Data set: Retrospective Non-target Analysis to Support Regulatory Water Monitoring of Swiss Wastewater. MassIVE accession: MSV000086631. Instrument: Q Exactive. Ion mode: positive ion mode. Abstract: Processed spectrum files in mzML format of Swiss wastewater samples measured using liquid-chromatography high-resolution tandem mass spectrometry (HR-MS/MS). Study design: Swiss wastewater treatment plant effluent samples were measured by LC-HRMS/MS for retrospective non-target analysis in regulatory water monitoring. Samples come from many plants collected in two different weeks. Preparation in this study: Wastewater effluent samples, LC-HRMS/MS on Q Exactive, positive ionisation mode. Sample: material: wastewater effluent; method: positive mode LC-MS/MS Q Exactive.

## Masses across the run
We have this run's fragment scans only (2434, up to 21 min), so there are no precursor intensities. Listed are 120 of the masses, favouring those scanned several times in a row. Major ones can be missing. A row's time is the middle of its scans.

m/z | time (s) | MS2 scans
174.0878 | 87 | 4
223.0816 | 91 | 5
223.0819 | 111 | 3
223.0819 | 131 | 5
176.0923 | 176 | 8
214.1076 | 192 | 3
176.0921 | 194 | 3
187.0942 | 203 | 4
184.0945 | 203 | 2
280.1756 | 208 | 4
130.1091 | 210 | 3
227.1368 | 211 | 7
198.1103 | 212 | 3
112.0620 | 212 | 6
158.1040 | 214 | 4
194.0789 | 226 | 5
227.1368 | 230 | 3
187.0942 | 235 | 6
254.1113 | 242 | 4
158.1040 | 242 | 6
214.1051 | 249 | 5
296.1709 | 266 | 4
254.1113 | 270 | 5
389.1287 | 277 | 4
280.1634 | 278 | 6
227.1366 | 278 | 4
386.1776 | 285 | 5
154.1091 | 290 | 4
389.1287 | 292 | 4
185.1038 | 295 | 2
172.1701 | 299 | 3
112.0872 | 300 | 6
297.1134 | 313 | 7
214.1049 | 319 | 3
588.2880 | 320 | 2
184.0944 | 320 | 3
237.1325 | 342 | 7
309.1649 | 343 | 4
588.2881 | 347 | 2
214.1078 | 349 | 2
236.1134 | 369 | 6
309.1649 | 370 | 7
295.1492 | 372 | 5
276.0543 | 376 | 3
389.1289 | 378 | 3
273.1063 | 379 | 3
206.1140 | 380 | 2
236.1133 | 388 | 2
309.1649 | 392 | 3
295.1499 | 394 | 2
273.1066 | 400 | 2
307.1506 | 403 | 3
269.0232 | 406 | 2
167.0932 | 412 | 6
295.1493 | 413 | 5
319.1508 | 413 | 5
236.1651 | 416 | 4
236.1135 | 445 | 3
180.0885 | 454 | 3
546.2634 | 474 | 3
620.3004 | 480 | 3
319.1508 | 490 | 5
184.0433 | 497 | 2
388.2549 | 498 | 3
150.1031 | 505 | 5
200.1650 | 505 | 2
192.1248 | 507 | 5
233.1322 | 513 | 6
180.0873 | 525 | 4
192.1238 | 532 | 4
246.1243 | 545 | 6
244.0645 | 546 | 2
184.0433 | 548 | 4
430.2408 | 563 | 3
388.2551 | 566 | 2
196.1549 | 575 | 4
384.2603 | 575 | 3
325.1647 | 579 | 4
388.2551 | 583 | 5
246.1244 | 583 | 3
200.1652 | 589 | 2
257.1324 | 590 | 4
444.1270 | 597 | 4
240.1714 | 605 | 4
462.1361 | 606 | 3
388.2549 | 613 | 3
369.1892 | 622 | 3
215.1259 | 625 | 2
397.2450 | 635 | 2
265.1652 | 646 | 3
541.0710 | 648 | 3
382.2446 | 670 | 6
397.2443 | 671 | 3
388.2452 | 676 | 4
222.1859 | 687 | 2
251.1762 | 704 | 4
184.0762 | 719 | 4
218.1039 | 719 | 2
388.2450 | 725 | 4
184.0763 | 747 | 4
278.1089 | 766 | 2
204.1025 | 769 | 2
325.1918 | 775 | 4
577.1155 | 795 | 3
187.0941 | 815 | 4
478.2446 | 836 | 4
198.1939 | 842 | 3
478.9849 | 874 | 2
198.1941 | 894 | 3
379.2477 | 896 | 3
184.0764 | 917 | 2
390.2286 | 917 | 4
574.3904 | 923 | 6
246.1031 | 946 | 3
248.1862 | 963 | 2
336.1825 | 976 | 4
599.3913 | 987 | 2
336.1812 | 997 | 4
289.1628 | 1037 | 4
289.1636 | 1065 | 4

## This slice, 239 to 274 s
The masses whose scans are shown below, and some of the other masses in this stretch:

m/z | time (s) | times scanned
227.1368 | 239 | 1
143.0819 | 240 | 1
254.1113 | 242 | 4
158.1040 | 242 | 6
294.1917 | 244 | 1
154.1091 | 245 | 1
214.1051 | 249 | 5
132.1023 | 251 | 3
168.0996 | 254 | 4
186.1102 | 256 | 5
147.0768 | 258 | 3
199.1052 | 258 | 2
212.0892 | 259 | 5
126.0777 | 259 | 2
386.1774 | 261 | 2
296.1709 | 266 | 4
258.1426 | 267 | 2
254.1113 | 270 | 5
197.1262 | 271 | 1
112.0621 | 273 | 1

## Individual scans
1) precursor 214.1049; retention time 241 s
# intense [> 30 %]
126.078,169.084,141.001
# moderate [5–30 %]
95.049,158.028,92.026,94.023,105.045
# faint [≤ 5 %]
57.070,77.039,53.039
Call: Losses from the precursor: CH3NO to 169.084. By mass alone: 105.045 C6H5N2+. No formula scored well. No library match.

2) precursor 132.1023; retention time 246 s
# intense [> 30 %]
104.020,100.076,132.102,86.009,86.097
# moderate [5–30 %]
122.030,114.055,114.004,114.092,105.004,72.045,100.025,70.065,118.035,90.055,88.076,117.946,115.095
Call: Ion C6H14NO2+, likely [M+H]+ of C6H13NO2; structure open.

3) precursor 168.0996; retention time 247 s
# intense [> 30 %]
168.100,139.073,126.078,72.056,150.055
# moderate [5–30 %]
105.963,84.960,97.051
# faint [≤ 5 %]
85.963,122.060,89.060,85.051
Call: Ion C5H10N7+, likely [M+H]+ of C5H9N7; structure open. This scan alone may not settle the call. Estimated probability 0.81.

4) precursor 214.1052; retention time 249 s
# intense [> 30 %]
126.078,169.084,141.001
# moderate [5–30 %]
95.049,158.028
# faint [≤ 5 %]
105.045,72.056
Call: Losses from the precursor: CH3NO to 169.084. No formula scored well. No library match.

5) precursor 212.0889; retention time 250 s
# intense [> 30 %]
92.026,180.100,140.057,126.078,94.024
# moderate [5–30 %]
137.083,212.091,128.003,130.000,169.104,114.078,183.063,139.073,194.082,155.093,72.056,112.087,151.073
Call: By mass alone: 155.093 C6H11N4O+, 72.056 C2H6N3+. No formula scored well. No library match.

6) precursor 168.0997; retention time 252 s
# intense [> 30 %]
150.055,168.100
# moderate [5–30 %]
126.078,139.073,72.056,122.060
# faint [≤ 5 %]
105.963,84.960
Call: Tentative composition C5H10N7+. The call may need more than this one scan.

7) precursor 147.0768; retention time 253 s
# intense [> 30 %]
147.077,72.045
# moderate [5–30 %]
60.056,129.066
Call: Ion C5H11N2O3+, likely [M+H]+ of C5H10N2O3; structure open. Estimated probability 0.82.
Fragment ions:
- 147.077 precursor
- 129.066 C5H9N2O2+ (H2O lost)
- 72.045 C3H6NO+ (C2H5NO2 lost)
Structure candidates for C5H10N2O3 [M+H]+, most likely first:
- 4,5-Dihydroxy-1,3-dimethylimidazolidin-2-one, CN1C(=O)N(C)C(O)C1O (41%)
- other (59%)

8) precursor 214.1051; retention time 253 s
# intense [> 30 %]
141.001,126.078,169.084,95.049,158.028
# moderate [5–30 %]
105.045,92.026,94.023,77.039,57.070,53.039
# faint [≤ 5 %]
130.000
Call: Losses from the precursor: CH3NO to 169.084. By mass alone: 105.045 C6H5N2+, 57.070 C4H9+. No formula scored well. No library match.

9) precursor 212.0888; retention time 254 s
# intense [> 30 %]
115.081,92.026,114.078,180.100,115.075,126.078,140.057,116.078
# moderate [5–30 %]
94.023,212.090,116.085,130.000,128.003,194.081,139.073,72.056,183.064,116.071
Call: By mass alone: 116.071 C5H10NO2+, 72.056 C2H6N3+. No formula scored well. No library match.

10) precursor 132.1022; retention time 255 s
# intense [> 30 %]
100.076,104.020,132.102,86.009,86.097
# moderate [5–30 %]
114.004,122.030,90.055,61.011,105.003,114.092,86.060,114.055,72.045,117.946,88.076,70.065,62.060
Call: Ion C6H14NO2+, likely [M+H]+ of C6H13NO2; structure open.

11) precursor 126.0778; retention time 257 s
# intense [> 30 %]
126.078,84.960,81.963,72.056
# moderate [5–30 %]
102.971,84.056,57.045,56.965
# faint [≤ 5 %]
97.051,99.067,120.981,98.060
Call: Tentative composition C4H8N5+. Some main peaks are unassigned, so the spectrum may be mixed.

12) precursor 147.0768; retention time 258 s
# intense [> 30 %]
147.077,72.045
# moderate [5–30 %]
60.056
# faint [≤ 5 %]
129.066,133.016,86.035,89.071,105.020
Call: Ion C5H11N2O3+, likely [M+H]+ of C5H10N2O3; structure open. Estimated probability 0.82.
Fragment ions:
- 147.077 precursor
- 129.066 C5H9N2O2+ (H2O lost)
- 72.045 C3H6NO+ (C2H5NO2 lost)
Structure candidates for C5H10N2O3 [M+H]+, most likely first:
- 4,5-Dihydroxy-1,3-dimethylimidazolidin-2-one, CN1C(=O)N(C)C(O)C1O (41%)
- other (59%)

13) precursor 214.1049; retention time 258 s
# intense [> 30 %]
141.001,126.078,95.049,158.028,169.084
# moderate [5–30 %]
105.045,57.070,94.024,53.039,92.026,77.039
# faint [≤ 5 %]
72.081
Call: Losses from the precursor: CH3NO to 169.084. By mass alone: 105.045 C6H5N2+, 57.070 C4H9+. No formula scored well. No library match.

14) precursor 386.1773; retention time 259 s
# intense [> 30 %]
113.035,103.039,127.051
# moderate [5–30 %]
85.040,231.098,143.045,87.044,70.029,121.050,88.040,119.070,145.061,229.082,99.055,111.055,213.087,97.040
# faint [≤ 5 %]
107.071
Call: Tentative composition C13H28N3O10+. Estimated probability 0.55.
Fragment ions:
- 145.061 C5H9N2O3+
- 143.045 C5H7N2O3+
- 127.051 C5H7N2O2+
- 121.050 C4H9O4+
- 119.070 C5H11O3+
- 113.035 C4H5N2O2+
- 111.055 C5H7N2O+
- 107.071 C4H11O3+
- 103.039 C4H7O3+
- 99.055 C4H7N2O+
- 97.040 C4H5N2O+
- 88.040 C3H6NO2+
- 87.044 C4H7O2+
- 85.040 C3H5N2O+
- 70.029 C3H4NO+

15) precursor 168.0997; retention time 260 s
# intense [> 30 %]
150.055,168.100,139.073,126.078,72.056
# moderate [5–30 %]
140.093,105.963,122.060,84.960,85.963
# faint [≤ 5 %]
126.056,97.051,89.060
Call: Tentative composition C5H10N7+. The call may need more than this one scan. Estimated probability 0.82.

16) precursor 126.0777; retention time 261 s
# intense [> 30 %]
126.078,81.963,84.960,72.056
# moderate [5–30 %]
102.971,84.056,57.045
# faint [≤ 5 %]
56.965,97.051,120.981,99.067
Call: Ion C4H8N5+, likely [M+H]+ of C4H7N5; structure open. Some main peaks are unassigned, so the spectrum may be mixed.

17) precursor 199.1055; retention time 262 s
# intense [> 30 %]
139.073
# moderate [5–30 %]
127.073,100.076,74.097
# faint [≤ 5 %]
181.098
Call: Tentative composition C5H11N8O+. Estimated probability 0.64.
Structure candidates for C5H10N8O [M+H]+, most likely first:
- NC(=O)NCNc1nc(N)nc(N)n1 (in silico) (16%)
- other (84%)

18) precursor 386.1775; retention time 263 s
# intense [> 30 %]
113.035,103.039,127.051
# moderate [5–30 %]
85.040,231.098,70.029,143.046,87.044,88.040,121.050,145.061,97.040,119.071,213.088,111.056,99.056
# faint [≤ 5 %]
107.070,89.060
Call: Tentative composition C13H28N3O10+. Estimated probability 0.55.
Fragment ions:
- 145.061 C5H9N2O3+
- 143.046 C5H7N2O3+
- 127.051 C5H7N2O2+
- 121.050 C4H9O4+
- 119.071 C5H11O3+
- 113.035 C4H5N2O2+
- 111.056 C5H7N2O+
- 107.070 C4H11O3+
- 103.039 C4H7O3+
- 99.056 C4H7N2O+
- 97.040 C4H5N2O+
- 89.060 C4H9O2+
- 88.040 C3H6NO2+
- 87.044 C4H7O2+
- 85.040 C3H5N2O+
- 70.029 C3H4NO+

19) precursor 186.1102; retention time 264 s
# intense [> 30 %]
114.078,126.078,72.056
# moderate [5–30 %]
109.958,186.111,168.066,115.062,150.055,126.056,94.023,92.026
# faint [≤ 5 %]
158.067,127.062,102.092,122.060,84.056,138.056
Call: No formula scored well. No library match.

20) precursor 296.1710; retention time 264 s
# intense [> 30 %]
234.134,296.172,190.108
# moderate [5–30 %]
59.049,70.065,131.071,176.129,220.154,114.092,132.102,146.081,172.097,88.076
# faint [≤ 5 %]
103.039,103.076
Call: Ion C12H26NO7+, likely [M+H]+ of C12H25NO7; structure open. Estimated probability 0.96.
Fragment ions:
- 296.172 precursor
- 234.134 C10H20NO5+ (C2H6O2 lost)
- 220.154 C10H22NO4+ (C2H4O3 lost)
- 190.108 C8H16NO4+ (C4H10O3 lost)
- 176.129 C8H18NO3+ (C4H8O4 lost)
- 146.081 C6H12NO3+ (C6H14O4 lost)
- 132.102 C6H14NO2+ (C6H12O5 lost)
- 131.071 C6H11O3+ (C6H15NO4 lost)
- 114.092 C6H12NO+ (C6H14O6 lost)
- 103.076 C5H11O2+ (C7H15NO5 lost)
- 103.039 C4H7O3+ (C8H19NO4 lost)
- 88.076 C4H10NO+
- 70.065 C4H8N+
- 59.049 C3H7O+
Structure candidates for C12H25NO7 [M+H]+, most likely first:
- O=C(O)COCCN(CCOCCO)CCOCCO (in silico) (17%)
- other (83%)

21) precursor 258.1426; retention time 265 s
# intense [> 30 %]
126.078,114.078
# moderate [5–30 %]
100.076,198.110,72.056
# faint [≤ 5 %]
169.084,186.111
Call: Tentative composition C7H16N9O2+. Estimated probability 0.54.

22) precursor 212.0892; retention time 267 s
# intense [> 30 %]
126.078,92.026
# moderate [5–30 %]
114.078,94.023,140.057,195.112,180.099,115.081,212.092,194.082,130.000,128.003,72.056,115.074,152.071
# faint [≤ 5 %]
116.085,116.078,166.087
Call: By mass alone: 72.056 C2H6N3+. No formula scored well. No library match.

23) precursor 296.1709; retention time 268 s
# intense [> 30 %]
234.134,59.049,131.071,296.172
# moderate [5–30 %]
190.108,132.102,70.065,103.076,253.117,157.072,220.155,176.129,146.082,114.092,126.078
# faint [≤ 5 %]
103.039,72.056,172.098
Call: Ion C12H26NO7+, likely [M+H]+ of C12H25NO7; structure open. Estimated probability 0.94.
Fragment ions:
- 296.172 precursor
- 234.134 C10H20NO5+ (C2H6O2 lost)
- 220.155 C10H22NO4+ (C2H4O3 lost)
- 190.108 C8H16NO4+ (C4H10O3 lost)
- 176.129 C8H18NO3+ (C4H8O4 lost)
- 146.082 C6H12NO3+ (C6H14O4 lost)
- 132.102 C6H14NO2+ (C6H12O5 lost)
- 131.071 C6H11O3+ (C6H15NO4 lost)
- 114.092 C6H12NO+ (C6H14O6 lost)
- 103.076 C5H11O2+ (C7H15NO5 lost)
- 103.039 C4H7O3+ (C8H19NO4 lost)
- 70.065 C4H8N+
- 59.049 C3H7O+
Structure candidates for C12H25NO7 [M+H]+, most likely first:
- O=C(O)COCCN(CCOCCO)CCOCCO (in silico) (17%)
- other (83%)

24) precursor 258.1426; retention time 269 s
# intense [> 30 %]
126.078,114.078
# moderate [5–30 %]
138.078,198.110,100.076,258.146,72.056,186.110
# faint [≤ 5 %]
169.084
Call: Tentative composition C7H16N9O2+. Estimated probability 0.54.
Fragment ions:
- 258.146 precursor
- 138.078 C5H8N5+ (C2H8N4O2 lost)

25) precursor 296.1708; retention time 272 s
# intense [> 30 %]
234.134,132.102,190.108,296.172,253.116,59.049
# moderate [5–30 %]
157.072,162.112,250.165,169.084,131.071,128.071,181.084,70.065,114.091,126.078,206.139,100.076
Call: Ion C12H26NO7+, likely [M+H]+ of C12H25NO7; structure open. Estimated probability 0.89. Class: Carboxylic acids and derivatives. This scan alone may not settle the call.
Fragment ions:
- 296.172 precursor
- 250.165 C11H24NO5+ (CH2O2 lost)
- 234.134 C10H20NO5+ (C2H6O2 lost)
- 206.139 C9H20NO4+ (C3H6O3 lost)
- 190.108 C8H16NO4+ (C4H10O3 lost)
- 162.112 C7H16NO3+ (C5H10O4 lost)
- 132.102 C6H14NO2+ (C6H12O5 lost)
- 131.071 C6H11O3+ (C6H15NO4 lost)
- 128.071 C6H10NO2+
- 114.091 C6H12NO+ (C6H14O6 lost)
- 100.076 C5H10NO+ (C7H16O6 lost)
- 70.065 C4H8N+
- 59.049 C3H7O+
Structure candidates for C12H25NO7 [M+H]+, most likely first:
- O=C(O)COCCN(CCOCCO)CCOCCO (in silico) (14%)
- other (86%)

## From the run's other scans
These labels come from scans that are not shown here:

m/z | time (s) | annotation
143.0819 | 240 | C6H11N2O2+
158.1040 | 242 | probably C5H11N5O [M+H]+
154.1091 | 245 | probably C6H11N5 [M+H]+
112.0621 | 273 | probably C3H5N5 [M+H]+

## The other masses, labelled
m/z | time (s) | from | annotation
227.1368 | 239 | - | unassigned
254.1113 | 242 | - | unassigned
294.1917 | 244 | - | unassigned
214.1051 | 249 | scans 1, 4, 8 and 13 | unassigned
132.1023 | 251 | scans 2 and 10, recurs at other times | probably C6H13NO2 [M+H]+ (perhaps background, or a peak's tail)
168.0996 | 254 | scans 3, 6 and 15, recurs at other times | probably C5H9N7 [M+H]+ (perhaps background, or a peak's tail)
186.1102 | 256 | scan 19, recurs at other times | unassigned (perhaps background, or a peak's tail)
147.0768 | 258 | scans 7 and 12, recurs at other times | probably C5H10N2O3 [M+H]+ (perhaps background, or a peak's tail)
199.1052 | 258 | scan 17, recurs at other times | tentatively C5H11N8O+ (perhaps background, or a peak's tail)
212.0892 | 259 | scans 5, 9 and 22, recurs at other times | unassigned (perhaps background, or a peak's tail)
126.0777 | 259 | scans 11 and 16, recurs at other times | probably C4H7N5 [M+H]+ (the spectrum may be mixed) (perhaps background, or a peak's tail)
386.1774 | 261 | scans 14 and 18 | tentatively C13H28N3O10+
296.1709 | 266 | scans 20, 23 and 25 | probably C12H25NO7 [M+H]+
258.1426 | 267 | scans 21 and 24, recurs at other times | tentatively C7H16N9O2+ (perhaps background, or a peak's tail)
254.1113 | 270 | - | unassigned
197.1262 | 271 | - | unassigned